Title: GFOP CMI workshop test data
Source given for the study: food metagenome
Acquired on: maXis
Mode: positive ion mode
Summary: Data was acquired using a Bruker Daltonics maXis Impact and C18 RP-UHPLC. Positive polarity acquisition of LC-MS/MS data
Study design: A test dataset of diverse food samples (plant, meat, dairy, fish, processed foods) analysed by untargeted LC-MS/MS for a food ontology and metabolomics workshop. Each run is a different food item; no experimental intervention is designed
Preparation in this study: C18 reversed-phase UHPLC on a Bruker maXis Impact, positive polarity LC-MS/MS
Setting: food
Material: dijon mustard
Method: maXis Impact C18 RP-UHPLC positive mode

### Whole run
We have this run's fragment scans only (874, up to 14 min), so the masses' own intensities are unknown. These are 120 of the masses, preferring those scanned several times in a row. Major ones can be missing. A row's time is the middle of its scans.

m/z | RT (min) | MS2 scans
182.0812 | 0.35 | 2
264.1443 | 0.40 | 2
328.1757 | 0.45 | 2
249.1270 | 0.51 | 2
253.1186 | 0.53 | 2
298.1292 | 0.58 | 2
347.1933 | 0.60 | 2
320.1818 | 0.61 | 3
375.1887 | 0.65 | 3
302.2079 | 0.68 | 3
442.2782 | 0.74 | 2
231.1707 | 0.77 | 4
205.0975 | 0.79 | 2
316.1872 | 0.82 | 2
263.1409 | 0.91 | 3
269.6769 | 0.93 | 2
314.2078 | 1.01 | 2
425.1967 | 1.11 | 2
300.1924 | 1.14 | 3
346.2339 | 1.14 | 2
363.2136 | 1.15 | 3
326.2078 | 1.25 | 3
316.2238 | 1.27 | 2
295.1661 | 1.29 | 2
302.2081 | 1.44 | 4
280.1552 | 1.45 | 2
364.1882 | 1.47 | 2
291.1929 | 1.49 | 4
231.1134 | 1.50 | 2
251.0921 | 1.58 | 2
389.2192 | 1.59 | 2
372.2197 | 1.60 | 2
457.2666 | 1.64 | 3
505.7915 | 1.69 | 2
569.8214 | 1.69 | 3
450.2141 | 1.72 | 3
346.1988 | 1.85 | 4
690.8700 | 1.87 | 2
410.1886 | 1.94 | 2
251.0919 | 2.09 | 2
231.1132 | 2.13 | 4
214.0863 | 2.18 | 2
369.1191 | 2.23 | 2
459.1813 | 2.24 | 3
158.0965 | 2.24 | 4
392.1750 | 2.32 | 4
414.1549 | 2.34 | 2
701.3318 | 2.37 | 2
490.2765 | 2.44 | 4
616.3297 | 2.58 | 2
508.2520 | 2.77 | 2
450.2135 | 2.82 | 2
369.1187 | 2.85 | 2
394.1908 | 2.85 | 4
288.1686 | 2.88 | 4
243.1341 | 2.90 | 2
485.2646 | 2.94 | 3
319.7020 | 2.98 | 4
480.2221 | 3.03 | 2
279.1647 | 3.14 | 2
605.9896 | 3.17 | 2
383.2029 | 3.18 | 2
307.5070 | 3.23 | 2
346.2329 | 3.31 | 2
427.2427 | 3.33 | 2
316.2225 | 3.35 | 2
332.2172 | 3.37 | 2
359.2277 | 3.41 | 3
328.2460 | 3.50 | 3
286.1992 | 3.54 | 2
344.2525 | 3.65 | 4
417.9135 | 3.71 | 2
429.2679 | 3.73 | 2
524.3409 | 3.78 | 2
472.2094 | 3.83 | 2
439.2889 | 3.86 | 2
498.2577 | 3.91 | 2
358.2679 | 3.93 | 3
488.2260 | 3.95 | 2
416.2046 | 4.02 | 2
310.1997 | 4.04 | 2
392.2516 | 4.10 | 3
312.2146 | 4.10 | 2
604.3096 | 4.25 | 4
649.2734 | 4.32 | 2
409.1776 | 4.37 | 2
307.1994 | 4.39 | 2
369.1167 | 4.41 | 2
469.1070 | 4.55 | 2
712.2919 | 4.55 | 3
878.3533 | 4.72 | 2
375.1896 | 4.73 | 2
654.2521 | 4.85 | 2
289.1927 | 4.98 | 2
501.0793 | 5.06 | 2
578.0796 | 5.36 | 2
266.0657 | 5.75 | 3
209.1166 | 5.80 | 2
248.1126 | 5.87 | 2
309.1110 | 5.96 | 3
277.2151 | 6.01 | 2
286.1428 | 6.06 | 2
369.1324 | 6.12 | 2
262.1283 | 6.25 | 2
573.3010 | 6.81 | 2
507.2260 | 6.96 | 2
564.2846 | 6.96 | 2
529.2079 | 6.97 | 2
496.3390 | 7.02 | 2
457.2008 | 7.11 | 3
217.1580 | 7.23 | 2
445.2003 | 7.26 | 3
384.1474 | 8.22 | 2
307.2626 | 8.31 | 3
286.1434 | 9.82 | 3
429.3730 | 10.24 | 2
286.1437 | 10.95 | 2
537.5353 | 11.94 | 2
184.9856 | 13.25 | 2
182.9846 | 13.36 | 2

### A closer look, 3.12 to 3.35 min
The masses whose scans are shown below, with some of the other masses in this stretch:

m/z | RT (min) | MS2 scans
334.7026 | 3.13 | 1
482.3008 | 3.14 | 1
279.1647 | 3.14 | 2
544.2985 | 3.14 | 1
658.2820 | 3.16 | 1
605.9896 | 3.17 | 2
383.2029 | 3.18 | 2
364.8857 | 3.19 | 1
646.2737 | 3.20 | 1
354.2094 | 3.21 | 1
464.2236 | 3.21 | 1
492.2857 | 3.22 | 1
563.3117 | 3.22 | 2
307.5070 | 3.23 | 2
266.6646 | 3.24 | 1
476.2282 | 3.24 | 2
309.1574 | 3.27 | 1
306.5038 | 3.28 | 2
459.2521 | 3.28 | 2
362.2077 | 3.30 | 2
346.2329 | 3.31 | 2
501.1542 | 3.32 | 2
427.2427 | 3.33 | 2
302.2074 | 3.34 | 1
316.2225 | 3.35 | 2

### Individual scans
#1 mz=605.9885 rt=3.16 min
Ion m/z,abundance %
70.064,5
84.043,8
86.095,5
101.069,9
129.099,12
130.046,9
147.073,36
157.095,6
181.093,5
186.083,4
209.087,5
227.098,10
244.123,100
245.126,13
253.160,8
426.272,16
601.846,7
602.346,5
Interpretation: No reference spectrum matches. No confident formula. Fragments with one fitting formula: 86.095 C5H12N+, 70.064 C4H8N+.

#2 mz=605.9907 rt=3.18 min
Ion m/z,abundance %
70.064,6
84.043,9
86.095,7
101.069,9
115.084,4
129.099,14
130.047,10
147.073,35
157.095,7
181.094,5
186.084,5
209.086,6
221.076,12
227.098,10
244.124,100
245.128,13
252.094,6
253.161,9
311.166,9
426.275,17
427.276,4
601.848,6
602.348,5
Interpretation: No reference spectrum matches. No confident formula. Fragments with one fitting formula: 101.069 C4H9N2O+, 86.095 C5H12N+, 70.064 C4H8N+.

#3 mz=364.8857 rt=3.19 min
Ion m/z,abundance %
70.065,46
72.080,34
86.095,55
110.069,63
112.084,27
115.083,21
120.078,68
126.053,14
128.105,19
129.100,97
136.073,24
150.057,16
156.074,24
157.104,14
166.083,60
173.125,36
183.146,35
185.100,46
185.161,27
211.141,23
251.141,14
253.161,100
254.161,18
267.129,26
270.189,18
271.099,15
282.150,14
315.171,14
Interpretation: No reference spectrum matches. No confident formula. Fragments with one fitting formula: 86.095 C5H12N+, 72.080 C4H10N+, 70.065 C4H8N+. Commonly read as 86.095 (leucine or isoleucine immonium), 70.065 (proline immonium), though other structures fit.

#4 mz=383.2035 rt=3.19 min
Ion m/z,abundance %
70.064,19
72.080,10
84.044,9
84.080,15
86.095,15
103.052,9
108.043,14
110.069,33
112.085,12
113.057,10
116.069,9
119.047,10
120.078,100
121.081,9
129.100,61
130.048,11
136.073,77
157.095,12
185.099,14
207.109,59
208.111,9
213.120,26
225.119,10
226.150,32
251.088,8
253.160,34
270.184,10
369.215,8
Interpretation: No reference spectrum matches. No confident formula. Fragments with one fitting formula: 116.069 C5H10NO2+, 86.095 C5H12N+, 84.080 C5H10N+, 72.080 C4H10N+, 70.064 C4H8N+. Commonly read as 86.095 (leucine or isoleucine immonium), 84.080 (lysine or pipecolate immonium), 70.064 (proline immonium), though other structures fit.

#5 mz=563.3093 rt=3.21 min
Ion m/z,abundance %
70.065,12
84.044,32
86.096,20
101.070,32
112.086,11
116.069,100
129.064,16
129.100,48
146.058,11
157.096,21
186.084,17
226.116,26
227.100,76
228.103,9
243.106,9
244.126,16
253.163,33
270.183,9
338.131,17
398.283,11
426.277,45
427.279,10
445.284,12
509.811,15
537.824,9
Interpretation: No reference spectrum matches. No confident formula. Fragments with one fitting formula: 116.069 C5H10NO2+, 101.070 C4H9N2O+, 86.096 C5H12N+, 70.065 C4H8N+. Commonly read as 86.096 (leucine or isoleucine immonium), though other structures fit.

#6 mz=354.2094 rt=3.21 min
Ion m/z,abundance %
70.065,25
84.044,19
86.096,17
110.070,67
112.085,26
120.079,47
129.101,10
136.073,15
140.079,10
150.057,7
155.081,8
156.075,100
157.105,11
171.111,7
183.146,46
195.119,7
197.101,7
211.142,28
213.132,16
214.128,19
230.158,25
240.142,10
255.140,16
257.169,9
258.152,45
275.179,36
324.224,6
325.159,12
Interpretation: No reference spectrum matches. No confident formula. Fragments with one fitting formula: 86.096 C5H12N+, 70.065 C4H8N+. Commonly read as 86.096 (leucine or isoleucine immonium), 70.065 (proline immonium), though other structures fit.

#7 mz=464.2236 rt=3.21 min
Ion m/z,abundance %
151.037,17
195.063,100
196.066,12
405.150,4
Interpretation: Best ion formula, uncertain: C24H34NO8+. Estimated probability 0.62.
Assigned peaks: m/z 151.037 C8H7O3+ | m/z 195.063 C10H11O4+ | m/z 405.150 C21H25O8+ (C3H9N lost)

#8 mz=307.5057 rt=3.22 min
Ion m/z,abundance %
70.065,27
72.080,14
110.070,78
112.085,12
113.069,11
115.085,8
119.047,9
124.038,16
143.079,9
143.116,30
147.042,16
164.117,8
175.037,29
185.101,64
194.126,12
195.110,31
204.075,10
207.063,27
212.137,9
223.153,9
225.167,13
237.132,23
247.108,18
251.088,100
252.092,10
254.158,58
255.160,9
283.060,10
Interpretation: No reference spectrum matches. No confident formula. Fragments with one fitting formula: 72.080 C4H10N+, 70.065 C4H8N+. Commonly read as 70.065 (proline immonium), though other structures fit.

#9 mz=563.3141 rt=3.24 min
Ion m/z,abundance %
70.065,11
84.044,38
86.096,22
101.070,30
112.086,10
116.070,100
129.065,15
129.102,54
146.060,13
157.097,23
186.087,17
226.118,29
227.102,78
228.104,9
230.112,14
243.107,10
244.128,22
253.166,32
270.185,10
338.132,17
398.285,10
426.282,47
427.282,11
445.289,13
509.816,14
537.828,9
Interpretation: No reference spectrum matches. No confident formula. Fragments with one fitting formula: 116.070 C5H10NO2+, 101.070 C4H9N2O+, 86.096 C5H12N+, 70.065 C4H8N+. Commonly read as 86.096 (leucine or isoleucine immonium), though other structures fit.

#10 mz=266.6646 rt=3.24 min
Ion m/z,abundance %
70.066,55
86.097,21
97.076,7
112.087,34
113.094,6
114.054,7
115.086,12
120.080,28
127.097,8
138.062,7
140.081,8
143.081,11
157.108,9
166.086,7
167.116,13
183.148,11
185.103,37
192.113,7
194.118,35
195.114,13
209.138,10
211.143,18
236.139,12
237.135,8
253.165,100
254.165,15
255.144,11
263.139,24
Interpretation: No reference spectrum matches. No confident formula.

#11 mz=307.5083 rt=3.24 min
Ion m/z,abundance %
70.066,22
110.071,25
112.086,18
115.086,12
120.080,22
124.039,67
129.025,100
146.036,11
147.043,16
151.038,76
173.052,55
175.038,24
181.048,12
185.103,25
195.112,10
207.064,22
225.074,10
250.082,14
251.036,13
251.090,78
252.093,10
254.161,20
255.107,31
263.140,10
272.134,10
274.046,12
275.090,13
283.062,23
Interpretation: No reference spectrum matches. No confident formula. Fragments with one fitting formula: 70.066 C4H8N+. Commonly read as 70.066 (proline immonium), though other structures fit.

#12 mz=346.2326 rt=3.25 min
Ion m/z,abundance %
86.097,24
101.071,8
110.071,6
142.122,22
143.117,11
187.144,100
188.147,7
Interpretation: C16H32N3O5+; most likely C16H31N3O5 as [M+H]+. No structure assigned. Estimated probability 0.98.
Assigned peaks: m/z 86.097 C5H12N+ | m/z 101.071 C4H9N2O+ | m/z 110.071 C5H8N3+ | m/z 142.122 C8H16NO+ | m/z 143.117 C7H15N2O+ | m/z 187.144 C9H19N2O2+ (C7H13NO3 lost)
Ranked candidates for C16H31N3O5 [M+H]+: Thr-Ile-Leu, CCC(C)C(NC(=O)C(N)C(C)O)C(=O)NC(CC(C)C)C(=O)O (0.10) | Thr-Ile-Ile, CCC(C)C(NC(=O)C(NC(=O)C(N)C(C)O)C(C)CC)C(=O)O (0.08) | Thr-Leu-Ile, CCC(C)C(NC(=O)C(CC(C)C)NC(=O)C(N)C(C)O)C(=O)O (0.05) | Thr-Leu-Leu, CC(C)CC(NC(=O)C(CC(C)C)NC(=O)C(N)C(C)O)C(=O)O (0.04) | not listed (0.73)

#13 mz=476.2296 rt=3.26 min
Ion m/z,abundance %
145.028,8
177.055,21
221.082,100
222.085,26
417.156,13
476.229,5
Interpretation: Best ion formula, uncertain: C25H34NO8+. Estimated probability 0.62.
Assigned peaks: m/z 145.028 C9H5O2+ | m/z 177.055 C10H9O3+ | m/z 221.082 C12H13O4+ | m/z 417.156 C22H25O8+ (C3H9N lost) | m/z 476.229 C25H34NO8+ precursor

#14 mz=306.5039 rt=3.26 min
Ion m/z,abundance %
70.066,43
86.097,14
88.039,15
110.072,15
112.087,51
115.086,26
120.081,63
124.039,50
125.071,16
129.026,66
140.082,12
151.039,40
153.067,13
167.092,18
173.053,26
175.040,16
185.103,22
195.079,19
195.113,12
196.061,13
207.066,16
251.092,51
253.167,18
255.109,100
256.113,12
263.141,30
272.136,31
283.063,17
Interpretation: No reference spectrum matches. No confident formula. Fragments with one fitting formula: 88.039 C3H6NO2+, 86.097 C5H12N+, 70.066 C4H8N+. Commonly read as 70.066 (proline immonium), though other structures fit.

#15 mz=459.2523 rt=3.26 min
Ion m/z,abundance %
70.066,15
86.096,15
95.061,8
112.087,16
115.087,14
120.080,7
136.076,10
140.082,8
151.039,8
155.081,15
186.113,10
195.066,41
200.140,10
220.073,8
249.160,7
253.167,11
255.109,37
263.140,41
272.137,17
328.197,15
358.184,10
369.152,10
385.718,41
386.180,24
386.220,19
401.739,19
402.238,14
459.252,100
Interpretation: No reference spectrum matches. No confident formula. Fragments with one fitting formula: 115.087 C5H11N2O+, 95.061 C5H7N2+, 86.096 C5H12N+, 70.066 C4H8N+. Commonly read as 86.096 (leucine or isoleucine immonium), 70.066 (proline immonium), though other structures fit.

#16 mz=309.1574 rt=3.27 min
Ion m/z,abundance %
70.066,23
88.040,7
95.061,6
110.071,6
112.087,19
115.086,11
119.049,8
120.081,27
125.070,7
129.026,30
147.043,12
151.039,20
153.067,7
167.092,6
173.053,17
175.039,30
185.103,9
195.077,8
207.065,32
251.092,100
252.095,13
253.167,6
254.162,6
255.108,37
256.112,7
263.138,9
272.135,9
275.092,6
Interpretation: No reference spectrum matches. No confident formula. Fragments with one fitting formula: 115.086 C5H11N2O+, 95.061 C5H7N2+, 88.040 C3H6NO2+, 70.066 C4H8N+. Commonly read as 70.066 (proline immonium), though other structures fit.

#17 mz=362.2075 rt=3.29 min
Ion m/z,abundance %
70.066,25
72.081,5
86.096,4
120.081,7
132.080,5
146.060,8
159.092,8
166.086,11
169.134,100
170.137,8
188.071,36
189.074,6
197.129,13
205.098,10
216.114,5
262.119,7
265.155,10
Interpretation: Tentatively Pro-Val-Phe, CC(C)C(NC(=O)C1CCCN1)C(=O)NC(Cc1ccccc1)C(=O)O or a related isomer (C19H27N3O4, [M+H]+). Estimated probability 0.52.
Assigned peaks: m/z 70.066 C4H8N+ | m/z 72.081 C4H10N+ | m/z 86.096 C5H12N+ | m/z 120.081 C8H10N+ | m/z 132.080 C9H10N+ | m/z 146.060 C9H8NO+ | m/z 159.092 C10H11N2+ | m/z 166.086 C9H12NO2+ (C10H16N2O2 lost) | m/z 169.134 C9H17N2O+ (C10H11NO3 lost) | m/z 188.071 C11H10NO2+ (C8H18N2O2 lost) | m/z 197.129 C10H17N2O2+ (C9H11NO2 lost) | m/z 205.098 C11H13N2O2+ (C8H15NO2 lost) | m/z 265.155 C14H21N2O3+ (C5H7NO lost)
Ranked candidates for C19H27N3O4 [M+H]+: Pro-Val-Phe, CC(C)C(NC(=O)C1CCCN1)C(=O)NC(Cc1ccccc1)C(=O)O (0.40) | not listed (0.60)

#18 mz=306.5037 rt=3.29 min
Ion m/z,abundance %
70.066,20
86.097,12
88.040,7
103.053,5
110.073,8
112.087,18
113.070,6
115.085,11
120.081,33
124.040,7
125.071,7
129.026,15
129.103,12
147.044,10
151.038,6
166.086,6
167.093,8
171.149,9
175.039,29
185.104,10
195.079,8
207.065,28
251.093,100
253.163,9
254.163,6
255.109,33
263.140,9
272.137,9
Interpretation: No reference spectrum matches. No confident formula. Fragments with one fitting formula: 88.040 C3H6NO2+, 86.097 C5H12N+, 70.066 C4H8N+. Commonly read as 70.066 (proline immonium), though other structures fit.

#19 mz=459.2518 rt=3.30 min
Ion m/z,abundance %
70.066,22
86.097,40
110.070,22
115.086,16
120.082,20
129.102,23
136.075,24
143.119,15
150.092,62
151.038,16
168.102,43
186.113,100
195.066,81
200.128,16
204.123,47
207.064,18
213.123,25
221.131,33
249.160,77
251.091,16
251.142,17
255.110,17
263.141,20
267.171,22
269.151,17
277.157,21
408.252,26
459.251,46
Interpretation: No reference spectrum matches. No confident formula. Fragments with one fitting formula: 115.086 C5H11N2O+, 86.097 C5H12N+, 70.066 C4H8N+. Commonly read as 86.097 (leucine or isoleucine immonium), 70.066 (proline immonium), though other structures fit.

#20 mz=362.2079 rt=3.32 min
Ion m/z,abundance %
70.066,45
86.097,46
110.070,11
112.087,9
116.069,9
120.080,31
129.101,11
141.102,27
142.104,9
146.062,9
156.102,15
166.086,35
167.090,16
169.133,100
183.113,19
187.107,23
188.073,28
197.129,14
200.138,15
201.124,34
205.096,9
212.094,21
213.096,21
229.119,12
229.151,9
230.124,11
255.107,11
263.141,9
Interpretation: C19H28N3O4+; most likely C19H27N3O4 as [M+H]+. No structure assigned. Estimated probability 0.79.
Assigned peaks: m/z 70.066 C4H8N+ | m/z 86.097 C5H12N+ | m/z 110.070 C5H8N3+ | m/z 112.087 C5H10N3+ | m/z 116.069 C5H10NO2+ | m/z 120.080 C8H10N+ | m/z 129.101 C6H13N2O+ | m/z 141.102 C7H13N2O+ | m/z 156.102 C8H14NO2+ | m/z 166.086 C9H12NO2+ (C10H16N2O2 lost) | m/z 169.133 C9H17N2O+ (C10H11NO3 lost) | m/z 183.113 C9H15N2O2+ (C10H13NO2 lost) | m/z 187.107 C8H15N2O3+ (C11H13NO lost) | m/z 197.129 C10H17N2O2+ (C9H11NO2 lost) | m/z 200.138 C9H18N3O2+ (C10H10O2 lost) | m/z 201.124 C9H17N2O3+ (C10H11NO lost) | m/z 205.096 C11H13N2O2+ (C8H15NO2 lost) | m/z 229.151 C11H21N2O3+ (C8H7NO lost)
Ranked candidates for C19H27N3O4 [M+H]+: Pro-Val-Phe, CC(C)C(NC(=O)C1CCCN1)C(=O)NC(Cc1ccccc1)C(=O)O (0.15) | Val-Pro-Phe, CC(C)C(N)C(=O)N1CCCC1C(=O)NC(Cc1ccccc1)C(=O)O (0.05) | not listed (0.80)

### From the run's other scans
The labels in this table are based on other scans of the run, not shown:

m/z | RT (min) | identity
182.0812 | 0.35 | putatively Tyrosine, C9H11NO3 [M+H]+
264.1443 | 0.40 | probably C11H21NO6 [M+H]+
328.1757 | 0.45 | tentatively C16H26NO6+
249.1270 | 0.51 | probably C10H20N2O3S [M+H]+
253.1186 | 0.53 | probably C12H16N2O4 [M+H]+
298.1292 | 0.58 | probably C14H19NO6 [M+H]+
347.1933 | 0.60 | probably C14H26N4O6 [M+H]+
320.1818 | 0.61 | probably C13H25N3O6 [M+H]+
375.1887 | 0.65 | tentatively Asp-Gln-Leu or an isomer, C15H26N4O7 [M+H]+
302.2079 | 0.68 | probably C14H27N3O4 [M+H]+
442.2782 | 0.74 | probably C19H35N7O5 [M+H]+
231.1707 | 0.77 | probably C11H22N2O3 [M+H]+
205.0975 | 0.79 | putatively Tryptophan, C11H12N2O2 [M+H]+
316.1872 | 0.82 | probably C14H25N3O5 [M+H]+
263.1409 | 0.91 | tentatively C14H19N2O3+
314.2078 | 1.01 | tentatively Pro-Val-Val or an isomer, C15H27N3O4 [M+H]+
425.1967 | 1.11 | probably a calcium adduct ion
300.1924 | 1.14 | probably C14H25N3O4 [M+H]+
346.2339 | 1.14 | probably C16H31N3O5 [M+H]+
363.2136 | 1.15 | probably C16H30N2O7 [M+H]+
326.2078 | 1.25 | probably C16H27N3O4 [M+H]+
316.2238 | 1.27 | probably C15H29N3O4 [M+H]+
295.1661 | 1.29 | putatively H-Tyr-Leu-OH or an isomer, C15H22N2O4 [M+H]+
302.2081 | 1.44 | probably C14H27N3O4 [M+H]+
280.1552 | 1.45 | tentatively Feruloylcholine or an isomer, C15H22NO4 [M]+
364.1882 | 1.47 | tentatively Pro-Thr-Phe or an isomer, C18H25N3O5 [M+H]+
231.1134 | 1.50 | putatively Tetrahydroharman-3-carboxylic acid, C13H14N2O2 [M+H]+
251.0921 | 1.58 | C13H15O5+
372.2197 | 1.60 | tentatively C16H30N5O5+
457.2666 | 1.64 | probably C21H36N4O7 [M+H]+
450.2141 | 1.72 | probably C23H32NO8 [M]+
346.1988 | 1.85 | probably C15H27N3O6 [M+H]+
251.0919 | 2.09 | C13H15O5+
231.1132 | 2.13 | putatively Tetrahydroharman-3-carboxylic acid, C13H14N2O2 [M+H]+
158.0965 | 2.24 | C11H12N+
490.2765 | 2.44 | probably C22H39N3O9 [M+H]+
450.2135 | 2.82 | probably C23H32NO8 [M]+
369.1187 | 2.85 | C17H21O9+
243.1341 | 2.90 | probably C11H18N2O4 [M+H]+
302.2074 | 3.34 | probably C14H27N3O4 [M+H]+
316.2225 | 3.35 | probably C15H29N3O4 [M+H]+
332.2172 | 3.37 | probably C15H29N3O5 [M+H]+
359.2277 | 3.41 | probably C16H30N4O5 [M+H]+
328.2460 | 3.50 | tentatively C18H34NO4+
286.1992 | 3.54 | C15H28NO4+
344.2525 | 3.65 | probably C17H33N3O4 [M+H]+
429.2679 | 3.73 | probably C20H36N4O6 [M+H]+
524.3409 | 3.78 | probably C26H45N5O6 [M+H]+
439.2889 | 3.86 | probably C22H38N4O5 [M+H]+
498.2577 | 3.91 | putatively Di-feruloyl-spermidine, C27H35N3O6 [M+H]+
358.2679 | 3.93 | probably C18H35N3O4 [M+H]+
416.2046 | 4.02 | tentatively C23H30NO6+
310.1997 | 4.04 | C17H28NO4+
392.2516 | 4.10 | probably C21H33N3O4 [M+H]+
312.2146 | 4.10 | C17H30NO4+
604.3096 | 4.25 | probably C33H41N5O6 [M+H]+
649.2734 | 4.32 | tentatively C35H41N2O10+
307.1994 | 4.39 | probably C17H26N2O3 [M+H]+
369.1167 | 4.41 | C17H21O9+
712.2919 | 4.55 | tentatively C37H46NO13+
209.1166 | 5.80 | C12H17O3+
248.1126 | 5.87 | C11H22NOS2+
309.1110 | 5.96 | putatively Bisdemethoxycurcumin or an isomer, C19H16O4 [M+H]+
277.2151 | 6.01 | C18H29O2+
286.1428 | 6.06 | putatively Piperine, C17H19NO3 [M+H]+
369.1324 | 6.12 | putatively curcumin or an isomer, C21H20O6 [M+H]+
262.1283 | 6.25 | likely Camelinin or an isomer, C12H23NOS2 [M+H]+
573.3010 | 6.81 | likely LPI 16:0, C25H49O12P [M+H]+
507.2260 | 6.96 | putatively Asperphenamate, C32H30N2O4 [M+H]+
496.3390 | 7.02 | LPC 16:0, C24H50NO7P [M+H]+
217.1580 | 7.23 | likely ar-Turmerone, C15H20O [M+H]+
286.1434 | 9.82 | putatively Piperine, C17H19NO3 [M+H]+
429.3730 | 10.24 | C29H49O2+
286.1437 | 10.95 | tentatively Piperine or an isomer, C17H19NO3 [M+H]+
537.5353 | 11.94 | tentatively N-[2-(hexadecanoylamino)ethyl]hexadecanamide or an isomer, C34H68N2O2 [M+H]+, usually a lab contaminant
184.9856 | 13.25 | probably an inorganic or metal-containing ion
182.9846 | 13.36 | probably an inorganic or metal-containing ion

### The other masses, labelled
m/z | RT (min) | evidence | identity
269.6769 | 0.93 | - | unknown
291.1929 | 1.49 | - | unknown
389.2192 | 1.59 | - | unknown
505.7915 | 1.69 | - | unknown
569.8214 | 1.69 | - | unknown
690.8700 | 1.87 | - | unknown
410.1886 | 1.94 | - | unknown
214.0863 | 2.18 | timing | probably [M+H-NH3]+ of the molecule that gives 231.1132 (putatively Tetrahydroharman-3-carboxylic acid)
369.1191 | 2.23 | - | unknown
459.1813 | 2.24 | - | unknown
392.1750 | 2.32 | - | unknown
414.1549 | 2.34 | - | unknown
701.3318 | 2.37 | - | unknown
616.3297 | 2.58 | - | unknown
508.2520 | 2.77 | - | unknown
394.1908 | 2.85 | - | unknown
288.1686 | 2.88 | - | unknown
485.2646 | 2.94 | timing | probably [2M+H]+ of the molecule that gives 243.1341 (C11H18N2O4)
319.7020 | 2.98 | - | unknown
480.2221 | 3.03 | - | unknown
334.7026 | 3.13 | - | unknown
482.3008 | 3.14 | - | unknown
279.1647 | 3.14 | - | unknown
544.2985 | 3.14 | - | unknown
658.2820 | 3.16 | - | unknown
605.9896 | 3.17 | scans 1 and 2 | unknown
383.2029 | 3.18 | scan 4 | unknown
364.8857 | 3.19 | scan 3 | unknown
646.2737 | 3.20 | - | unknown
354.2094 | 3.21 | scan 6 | unknown
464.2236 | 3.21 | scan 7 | tentatively C24H34NO8+
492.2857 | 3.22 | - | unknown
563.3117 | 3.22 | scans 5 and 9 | unknown
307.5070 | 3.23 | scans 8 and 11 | unknown
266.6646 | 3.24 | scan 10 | unknown
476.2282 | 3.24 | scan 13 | tentatively C25H34NO8+
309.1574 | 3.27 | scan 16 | unknown
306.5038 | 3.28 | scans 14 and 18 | unknown
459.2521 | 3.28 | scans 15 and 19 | unknown
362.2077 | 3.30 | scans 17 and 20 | tentatively Pro-Val-Phe or an isomer, C19H27N3O4 [M+H]+
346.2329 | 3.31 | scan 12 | probably C16H31N3O5 [M+H]+
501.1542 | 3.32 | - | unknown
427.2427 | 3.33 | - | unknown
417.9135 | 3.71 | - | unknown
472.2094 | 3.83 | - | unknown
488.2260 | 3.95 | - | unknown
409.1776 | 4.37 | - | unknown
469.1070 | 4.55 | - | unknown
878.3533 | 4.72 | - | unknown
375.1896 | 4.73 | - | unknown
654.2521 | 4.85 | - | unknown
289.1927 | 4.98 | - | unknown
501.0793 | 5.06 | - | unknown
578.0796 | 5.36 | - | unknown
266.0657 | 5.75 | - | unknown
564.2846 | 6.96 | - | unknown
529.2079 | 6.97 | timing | probably [M+Na]+ of the molecule that gives 507.2260 (putatively Asperphenamate)
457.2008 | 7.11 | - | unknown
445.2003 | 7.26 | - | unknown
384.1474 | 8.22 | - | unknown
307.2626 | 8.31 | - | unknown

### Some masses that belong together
- At 2.13 min, 2 masses probably come from one molecule, putatively Tetrahydroharman-3-carboxylic acid (C13H14N2O2): 231.1132 [M+H]+ and 214.0863 [M+H-NH3]+.
- At 2.90 min, 2 masses probably come from one molecule, C11H18N2O4: 243.1341 [M+H]+ and 485.2646 [2M+H]+.
- At 6.96 min, 2 masses probably come from one molecule, putatively Asperphenamate (C32H30N2O4): 507.2260 [M+H]+ and 529.2079 [M+Na]+.